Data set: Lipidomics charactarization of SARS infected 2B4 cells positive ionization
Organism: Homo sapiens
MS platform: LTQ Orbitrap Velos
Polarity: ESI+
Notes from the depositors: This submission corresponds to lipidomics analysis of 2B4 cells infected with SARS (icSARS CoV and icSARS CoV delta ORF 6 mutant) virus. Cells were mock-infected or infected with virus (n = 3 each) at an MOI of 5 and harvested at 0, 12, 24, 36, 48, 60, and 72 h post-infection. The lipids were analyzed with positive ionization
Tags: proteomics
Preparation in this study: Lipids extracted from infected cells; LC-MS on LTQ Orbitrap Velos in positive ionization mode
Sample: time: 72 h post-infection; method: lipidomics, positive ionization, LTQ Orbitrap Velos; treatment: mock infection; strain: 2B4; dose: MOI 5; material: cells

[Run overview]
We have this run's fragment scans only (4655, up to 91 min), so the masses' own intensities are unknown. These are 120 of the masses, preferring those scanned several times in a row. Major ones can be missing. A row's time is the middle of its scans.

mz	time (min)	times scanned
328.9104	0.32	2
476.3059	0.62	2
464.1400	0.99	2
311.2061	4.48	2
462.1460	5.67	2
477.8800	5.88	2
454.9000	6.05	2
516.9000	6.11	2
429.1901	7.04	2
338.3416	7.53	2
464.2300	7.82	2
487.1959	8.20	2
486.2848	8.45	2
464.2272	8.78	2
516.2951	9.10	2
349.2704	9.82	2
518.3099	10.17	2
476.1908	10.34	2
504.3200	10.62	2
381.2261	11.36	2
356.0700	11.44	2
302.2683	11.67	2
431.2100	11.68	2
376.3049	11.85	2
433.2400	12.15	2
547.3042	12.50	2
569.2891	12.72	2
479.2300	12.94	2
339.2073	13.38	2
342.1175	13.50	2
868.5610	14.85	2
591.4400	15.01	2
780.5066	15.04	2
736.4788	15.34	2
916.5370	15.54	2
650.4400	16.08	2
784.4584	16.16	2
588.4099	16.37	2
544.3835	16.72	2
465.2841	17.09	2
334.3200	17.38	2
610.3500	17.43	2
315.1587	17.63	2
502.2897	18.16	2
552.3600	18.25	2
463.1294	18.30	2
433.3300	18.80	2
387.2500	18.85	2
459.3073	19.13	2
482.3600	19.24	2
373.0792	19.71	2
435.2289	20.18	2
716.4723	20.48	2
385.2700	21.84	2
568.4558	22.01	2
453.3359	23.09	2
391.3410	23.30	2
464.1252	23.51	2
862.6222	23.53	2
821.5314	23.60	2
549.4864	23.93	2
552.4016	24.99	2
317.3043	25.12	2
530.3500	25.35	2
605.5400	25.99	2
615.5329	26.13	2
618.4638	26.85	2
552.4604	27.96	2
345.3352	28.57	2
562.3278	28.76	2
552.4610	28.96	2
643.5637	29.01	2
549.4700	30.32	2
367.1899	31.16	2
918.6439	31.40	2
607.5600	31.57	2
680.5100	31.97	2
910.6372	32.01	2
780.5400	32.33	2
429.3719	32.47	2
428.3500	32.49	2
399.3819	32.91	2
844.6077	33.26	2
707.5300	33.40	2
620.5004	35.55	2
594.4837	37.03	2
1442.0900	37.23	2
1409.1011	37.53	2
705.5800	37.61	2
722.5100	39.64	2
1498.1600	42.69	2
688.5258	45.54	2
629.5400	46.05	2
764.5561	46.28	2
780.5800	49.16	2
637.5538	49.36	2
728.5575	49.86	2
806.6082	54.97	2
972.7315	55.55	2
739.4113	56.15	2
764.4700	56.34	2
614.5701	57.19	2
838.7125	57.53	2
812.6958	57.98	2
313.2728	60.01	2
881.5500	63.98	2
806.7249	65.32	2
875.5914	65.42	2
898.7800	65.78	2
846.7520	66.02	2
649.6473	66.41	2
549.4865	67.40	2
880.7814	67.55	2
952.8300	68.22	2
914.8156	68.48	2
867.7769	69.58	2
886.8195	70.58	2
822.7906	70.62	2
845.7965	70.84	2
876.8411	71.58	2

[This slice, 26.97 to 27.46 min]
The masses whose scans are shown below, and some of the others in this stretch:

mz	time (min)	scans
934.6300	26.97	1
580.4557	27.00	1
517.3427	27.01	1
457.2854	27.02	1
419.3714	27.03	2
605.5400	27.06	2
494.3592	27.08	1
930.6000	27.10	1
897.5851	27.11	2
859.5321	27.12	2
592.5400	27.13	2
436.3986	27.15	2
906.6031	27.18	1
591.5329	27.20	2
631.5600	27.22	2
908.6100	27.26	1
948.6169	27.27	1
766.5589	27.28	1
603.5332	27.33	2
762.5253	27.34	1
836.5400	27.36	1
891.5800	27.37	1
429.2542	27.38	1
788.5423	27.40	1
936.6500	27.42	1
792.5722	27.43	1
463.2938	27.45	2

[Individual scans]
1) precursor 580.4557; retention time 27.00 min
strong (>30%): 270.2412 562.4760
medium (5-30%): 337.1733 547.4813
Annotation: Ion formula probably C34H62NO6+.
Peaks:
- m/z 270.2412 C16H32NO2+

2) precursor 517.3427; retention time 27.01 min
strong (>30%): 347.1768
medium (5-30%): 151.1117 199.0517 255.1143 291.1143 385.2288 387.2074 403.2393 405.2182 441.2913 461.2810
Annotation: Ion formula probably C31H50O4P+.
Peaks:
- m/z 461.2810 C27H42O4P+
- m/z 405.2182 C23H34O4P+
- m/z 403.2393 C24H36O3P+
- m/z 387.2074 C23H32O3P+
- m/z 347.1768 C20H28O3P+
- m/z 291.1143 C16H20O3P+
- m/z 255.1143 C13H20O3P+
- m/z 199.0517 C9H12O3P+
- m/z 151.1117 C10H15O+

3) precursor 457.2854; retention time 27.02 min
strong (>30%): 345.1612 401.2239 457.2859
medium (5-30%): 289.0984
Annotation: Ion C28H42O3P+, likely [M+H]+ of C28H41O3P; structure open.
Peaks:
- m/z 457.2859 precursor
- m/z 401.2239 C24H34O3P+
- m/z 345.1612 C20H26O3P+
- m/z 289.0984 C16H18O3P+
Chance of each structure for C28H41O3P [M+H]+:
- CC(C)(C)c1cc(C(C)(C)C)c2op(O)oc3c(C(C)(C)C)cc(C(C)(C)C)cc3c2c1 (0.27)
- something else (0.73)

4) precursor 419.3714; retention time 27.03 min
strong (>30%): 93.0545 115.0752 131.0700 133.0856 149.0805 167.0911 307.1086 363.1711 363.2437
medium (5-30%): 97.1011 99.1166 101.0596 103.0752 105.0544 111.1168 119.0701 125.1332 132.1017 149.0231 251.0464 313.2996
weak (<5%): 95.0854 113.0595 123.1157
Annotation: Ion C24H51O5+, likely [M+H]+ of C24H50O5; structure open. Likely class: Glycerolipids. This scan alone may not settle the call.
Peaks:
- m/z 167.0911 C6H15O5+
- m/z 149.0805 C6H13O4+
- m/z 131.0700 C6H11O3+
- m/z 125.1332 C9H17+
- m/z 119.0701 C5H11O3+
- m/z 115.0752 C6H11O2+
- m/z 113.0595 C6H9O2+
- m/z 111.1168 C8H15+
- m/z 105.0544 C4H9O3+
- m/z 103.0752 C5H11O2+
- m/z 101.0596 C5H9O2+
- m/z 99.1166 C7H15+
- m/z 97.1011 C7H13+
- m/z 95.0854 C7H11+
- m/z 93.0545 C3H9O3+
Chance of each structure for C24H50O5 [M+H]+:
- CC(C)CCCCCCCCCCCCCCCOCC(O)COCC(O)CO (0.13)
- CCCCCCC(C)CCCCCCCCCCOCC(O)COCC(O)CO (0.07)
- 3-(2-hydroxy-3-octadecoxypropoxy)propane-1,2-diol, CCCCCCCCCCCCCCCCCCOCC(O)COCC(O)CO (0.06)
- something else (0.74)

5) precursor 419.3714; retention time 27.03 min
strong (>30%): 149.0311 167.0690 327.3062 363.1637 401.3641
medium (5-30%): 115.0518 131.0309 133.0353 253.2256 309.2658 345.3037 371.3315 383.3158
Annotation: Ion formula probably C24H51O5+. This scan alone may not settle the call. Much of the strong signal is not assigned to this ion.

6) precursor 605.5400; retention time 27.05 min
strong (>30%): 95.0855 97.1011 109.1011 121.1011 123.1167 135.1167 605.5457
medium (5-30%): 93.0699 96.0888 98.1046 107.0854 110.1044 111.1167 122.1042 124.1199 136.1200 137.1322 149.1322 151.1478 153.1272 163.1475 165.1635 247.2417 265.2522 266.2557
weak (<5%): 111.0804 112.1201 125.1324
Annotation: Small ions: 165.1635 C12H21+, 163.1475 C12H19+, 151.1478 C11H19+, 149.1322 C11H17+, 137.1322 C10H17+, 135.1167 C10H15+, 123.1167 C9H15+, 121.1011 C9H13+, 111.1167 C8H15+, 109.1011 C8H13+, 107.0854 C8H11+, 97.1011 C7H13+, 95.0855 C7H11+, 93.0699 C7H9+. Tentative formulas, best first: C39H74O2P+, score 0.51; C41H69N2O+, score 0.49. Top candidate: [M+H]+ of C39H73O2P.

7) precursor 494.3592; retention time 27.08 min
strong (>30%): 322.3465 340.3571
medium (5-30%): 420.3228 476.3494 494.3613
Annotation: [M+H]+ of LPE O-20:1, C25H52NO6P.
Peaks:
- m/z 494.3613 precursor
- m/z 476.3494 C25H51NO5P+
- m/z 420.3228 C22H47NO4P+
- m/z 340.3571 C22H46NO+
- m/z 322.3465 C22H44N+

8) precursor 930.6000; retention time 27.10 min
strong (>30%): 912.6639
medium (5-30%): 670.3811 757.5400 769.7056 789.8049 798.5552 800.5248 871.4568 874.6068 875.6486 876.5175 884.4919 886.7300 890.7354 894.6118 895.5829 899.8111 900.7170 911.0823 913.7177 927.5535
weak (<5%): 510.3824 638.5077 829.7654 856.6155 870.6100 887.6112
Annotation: Ion formula probably C49H89NO13P+. This scan alone may not settle the call. Much of the strong signal is not assigned to this ion.

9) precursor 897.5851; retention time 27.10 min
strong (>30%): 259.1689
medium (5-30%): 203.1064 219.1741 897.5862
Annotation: Ion formula probably C49H86O12P+. Another ion of the same compound would help confirm this.
Peaks:
- m/z 897.5862 precursor
- m/z 259.1689 C17H23O2+
- m/z 219.1741 C15H23O+
- m/z 203.1064 C13H15O2+

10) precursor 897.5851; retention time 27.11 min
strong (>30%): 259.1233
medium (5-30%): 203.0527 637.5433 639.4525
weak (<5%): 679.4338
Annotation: Ion formula probably C49H86O12P+. Another ion of the same compound would help confirm this.
Peaks:
- m/z 679.4338 C38H64O8P+
- m/z 637.5433 C39H73O6+

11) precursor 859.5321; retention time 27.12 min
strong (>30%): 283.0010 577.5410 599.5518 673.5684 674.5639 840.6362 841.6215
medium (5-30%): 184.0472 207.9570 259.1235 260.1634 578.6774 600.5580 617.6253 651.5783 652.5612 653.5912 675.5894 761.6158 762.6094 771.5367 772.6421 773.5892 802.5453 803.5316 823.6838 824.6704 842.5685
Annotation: Ion formula probably C45H80O13P+. This scan alone may not settle the call.

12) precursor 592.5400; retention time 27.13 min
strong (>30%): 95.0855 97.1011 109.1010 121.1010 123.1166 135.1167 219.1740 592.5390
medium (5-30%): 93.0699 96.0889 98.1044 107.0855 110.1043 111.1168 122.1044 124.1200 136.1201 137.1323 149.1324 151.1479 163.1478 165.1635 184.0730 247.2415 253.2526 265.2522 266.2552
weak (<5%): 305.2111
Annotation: Ion formula probably C38H71O4+.

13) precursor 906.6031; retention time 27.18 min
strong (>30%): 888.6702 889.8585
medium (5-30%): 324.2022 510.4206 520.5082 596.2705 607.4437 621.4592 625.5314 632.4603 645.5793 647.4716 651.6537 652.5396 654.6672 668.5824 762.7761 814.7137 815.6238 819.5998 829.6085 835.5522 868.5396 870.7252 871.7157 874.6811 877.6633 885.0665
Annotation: Ion formula probably C47H89NO13P+. Another ion of the same compound would help confirm this.

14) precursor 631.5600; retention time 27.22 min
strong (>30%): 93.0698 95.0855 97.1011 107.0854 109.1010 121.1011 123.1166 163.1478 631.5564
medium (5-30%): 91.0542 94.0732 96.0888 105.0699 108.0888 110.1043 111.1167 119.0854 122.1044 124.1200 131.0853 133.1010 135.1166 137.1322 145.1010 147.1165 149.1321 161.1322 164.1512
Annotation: Tentative formulas, best first: C36H75N2O6+, score 0.81. Assuming C36H75N2O6+: assigned ions: 163.1478 C12H19+, 161.1322 C12H17+, 149.1321 C11H17+, 147.1165 C11H15+, 145.1010 C11H13+, 137.1322 C10H17+, 135.1166 C10H15+, 133.1010 C10H13+, 131.0853 C10H11+, 123.1166 C9H15+, 121.1011 C9H13+, 119.0854 C9H11+, 111.1167 C8H15+, 109.1010 C8H13+, 107.0854 C8H11+, 105.0699 C8H9+, 97.1011 C7H13+, 95.0855 C7H11+, 93.0698 C7H9+, 91.0542 C7H7+.

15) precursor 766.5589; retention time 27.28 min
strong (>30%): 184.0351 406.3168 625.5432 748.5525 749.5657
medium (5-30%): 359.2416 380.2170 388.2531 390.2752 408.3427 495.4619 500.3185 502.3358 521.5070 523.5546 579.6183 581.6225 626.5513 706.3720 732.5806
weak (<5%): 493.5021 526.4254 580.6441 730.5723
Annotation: Ion formula probably C40H81NO10P+. This scan alone may not settle the call.

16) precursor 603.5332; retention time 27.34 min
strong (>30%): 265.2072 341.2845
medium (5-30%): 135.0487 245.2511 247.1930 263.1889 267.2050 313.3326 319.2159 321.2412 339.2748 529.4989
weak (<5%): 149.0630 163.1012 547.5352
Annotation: The ion is C39H71O4+. This scan alone may not settle the call. Much of the strong signal is not assigned to this ion.

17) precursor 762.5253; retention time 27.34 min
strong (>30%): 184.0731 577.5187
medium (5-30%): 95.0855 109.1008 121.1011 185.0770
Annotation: Fragments are those of a phosphatidylserine. Mass fits PS 34:1, C40H76NO10P, as [M+H]+.
Peaks:
- m/z 577.5187 C37H69O4+
- m/z 121.1011 C9H13+
- m/z 109.1008 C8H13+
- m/z 95.0855 C7H11+

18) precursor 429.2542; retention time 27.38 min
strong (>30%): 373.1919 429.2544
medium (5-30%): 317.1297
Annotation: Losses from the precursor: C4H8 to 373.1919. Tentative formulas, best first: C16H37N4O9+, score 0.10.

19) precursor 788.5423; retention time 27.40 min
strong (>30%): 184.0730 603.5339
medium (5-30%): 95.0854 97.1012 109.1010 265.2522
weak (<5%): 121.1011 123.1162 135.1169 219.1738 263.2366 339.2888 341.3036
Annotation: Lipid: PS 36:2 (C42H78NO10P, [M+H]+). Sum composition; the individual chains are not resolved.
Peaks:
- m/z 603.5339 C39H71O4+
- m/z 341.3036 C21H41O3+
- m/z 339.2888 C21H39O3+
- m/z 265.2522 C18H33O+
- m/z 263.2366 C18H31O+
- m/z 219.1738 C15H23O+
- m/z 135.1169 C10H15+
- m/z 123.1162 C9H15+
- m/z 121.1011 C9H13+
- m/z 109.1010 C8H13+
- m/z 97.1012 C7H13+
- m/z 95.0854 C7H11+

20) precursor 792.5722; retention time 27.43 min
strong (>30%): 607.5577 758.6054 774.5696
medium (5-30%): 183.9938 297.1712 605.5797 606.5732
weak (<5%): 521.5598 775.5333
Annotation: Ion formula probably C42H83NO10P+.

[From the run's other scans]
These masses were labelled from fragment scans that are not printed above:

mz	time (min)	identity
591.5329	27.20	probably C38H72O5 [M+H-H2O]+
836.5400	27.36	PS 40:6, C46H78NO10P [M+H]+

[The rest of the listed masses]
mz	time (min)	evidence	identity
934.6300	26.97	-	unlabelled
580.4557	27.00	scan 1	tentatively C34H62NO6+
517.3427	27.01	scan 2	tentatively C31H50O4P+
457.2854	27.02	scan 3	probably C28H41O3P [M+H]+
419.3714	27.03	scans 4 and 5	probably C24H50O5 [M+H]+
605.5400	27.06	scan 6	unlabelled
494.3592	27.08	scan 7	LPE O-20:1, C25H52NO6P [M+H]+
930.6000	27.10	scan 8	tentatively C49H89NO13P+ (the spectrum may be mixed)
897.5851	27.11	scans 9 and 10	tentatively C49H86O12P+
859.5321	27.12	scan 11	tentatively C45H80O13P+
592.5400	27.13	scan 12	perhaps an isotope peak of C38H71O4+
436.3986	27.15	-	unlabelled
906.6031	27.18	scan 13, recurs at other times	tentatively C47H89NO13P+ (perhaps background, or a peak's tail)
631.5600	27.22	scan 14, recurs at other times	unlabelled (perhaps background, or a peak's tail)
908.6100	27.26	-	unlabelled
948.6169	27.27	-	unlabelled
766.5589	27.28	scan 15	tentatively C40H81NO10P+
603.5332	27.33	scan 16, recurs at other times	probably C39H71O4+ (the spectrum may be mixed) (perhaps background, or a peak's tail)
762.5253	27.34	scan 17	PS 34:1, C40H76NO10P [M+H]+
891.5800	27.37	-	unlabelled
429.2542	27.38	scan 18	unlabelled
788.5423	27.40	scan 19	PS 36:2, C42H78NO10P [M+H]+
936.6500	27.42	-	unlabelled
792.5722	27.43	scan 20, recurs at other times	tentatively C42H83NO10P+ (perhaps background, or a peak's tail)
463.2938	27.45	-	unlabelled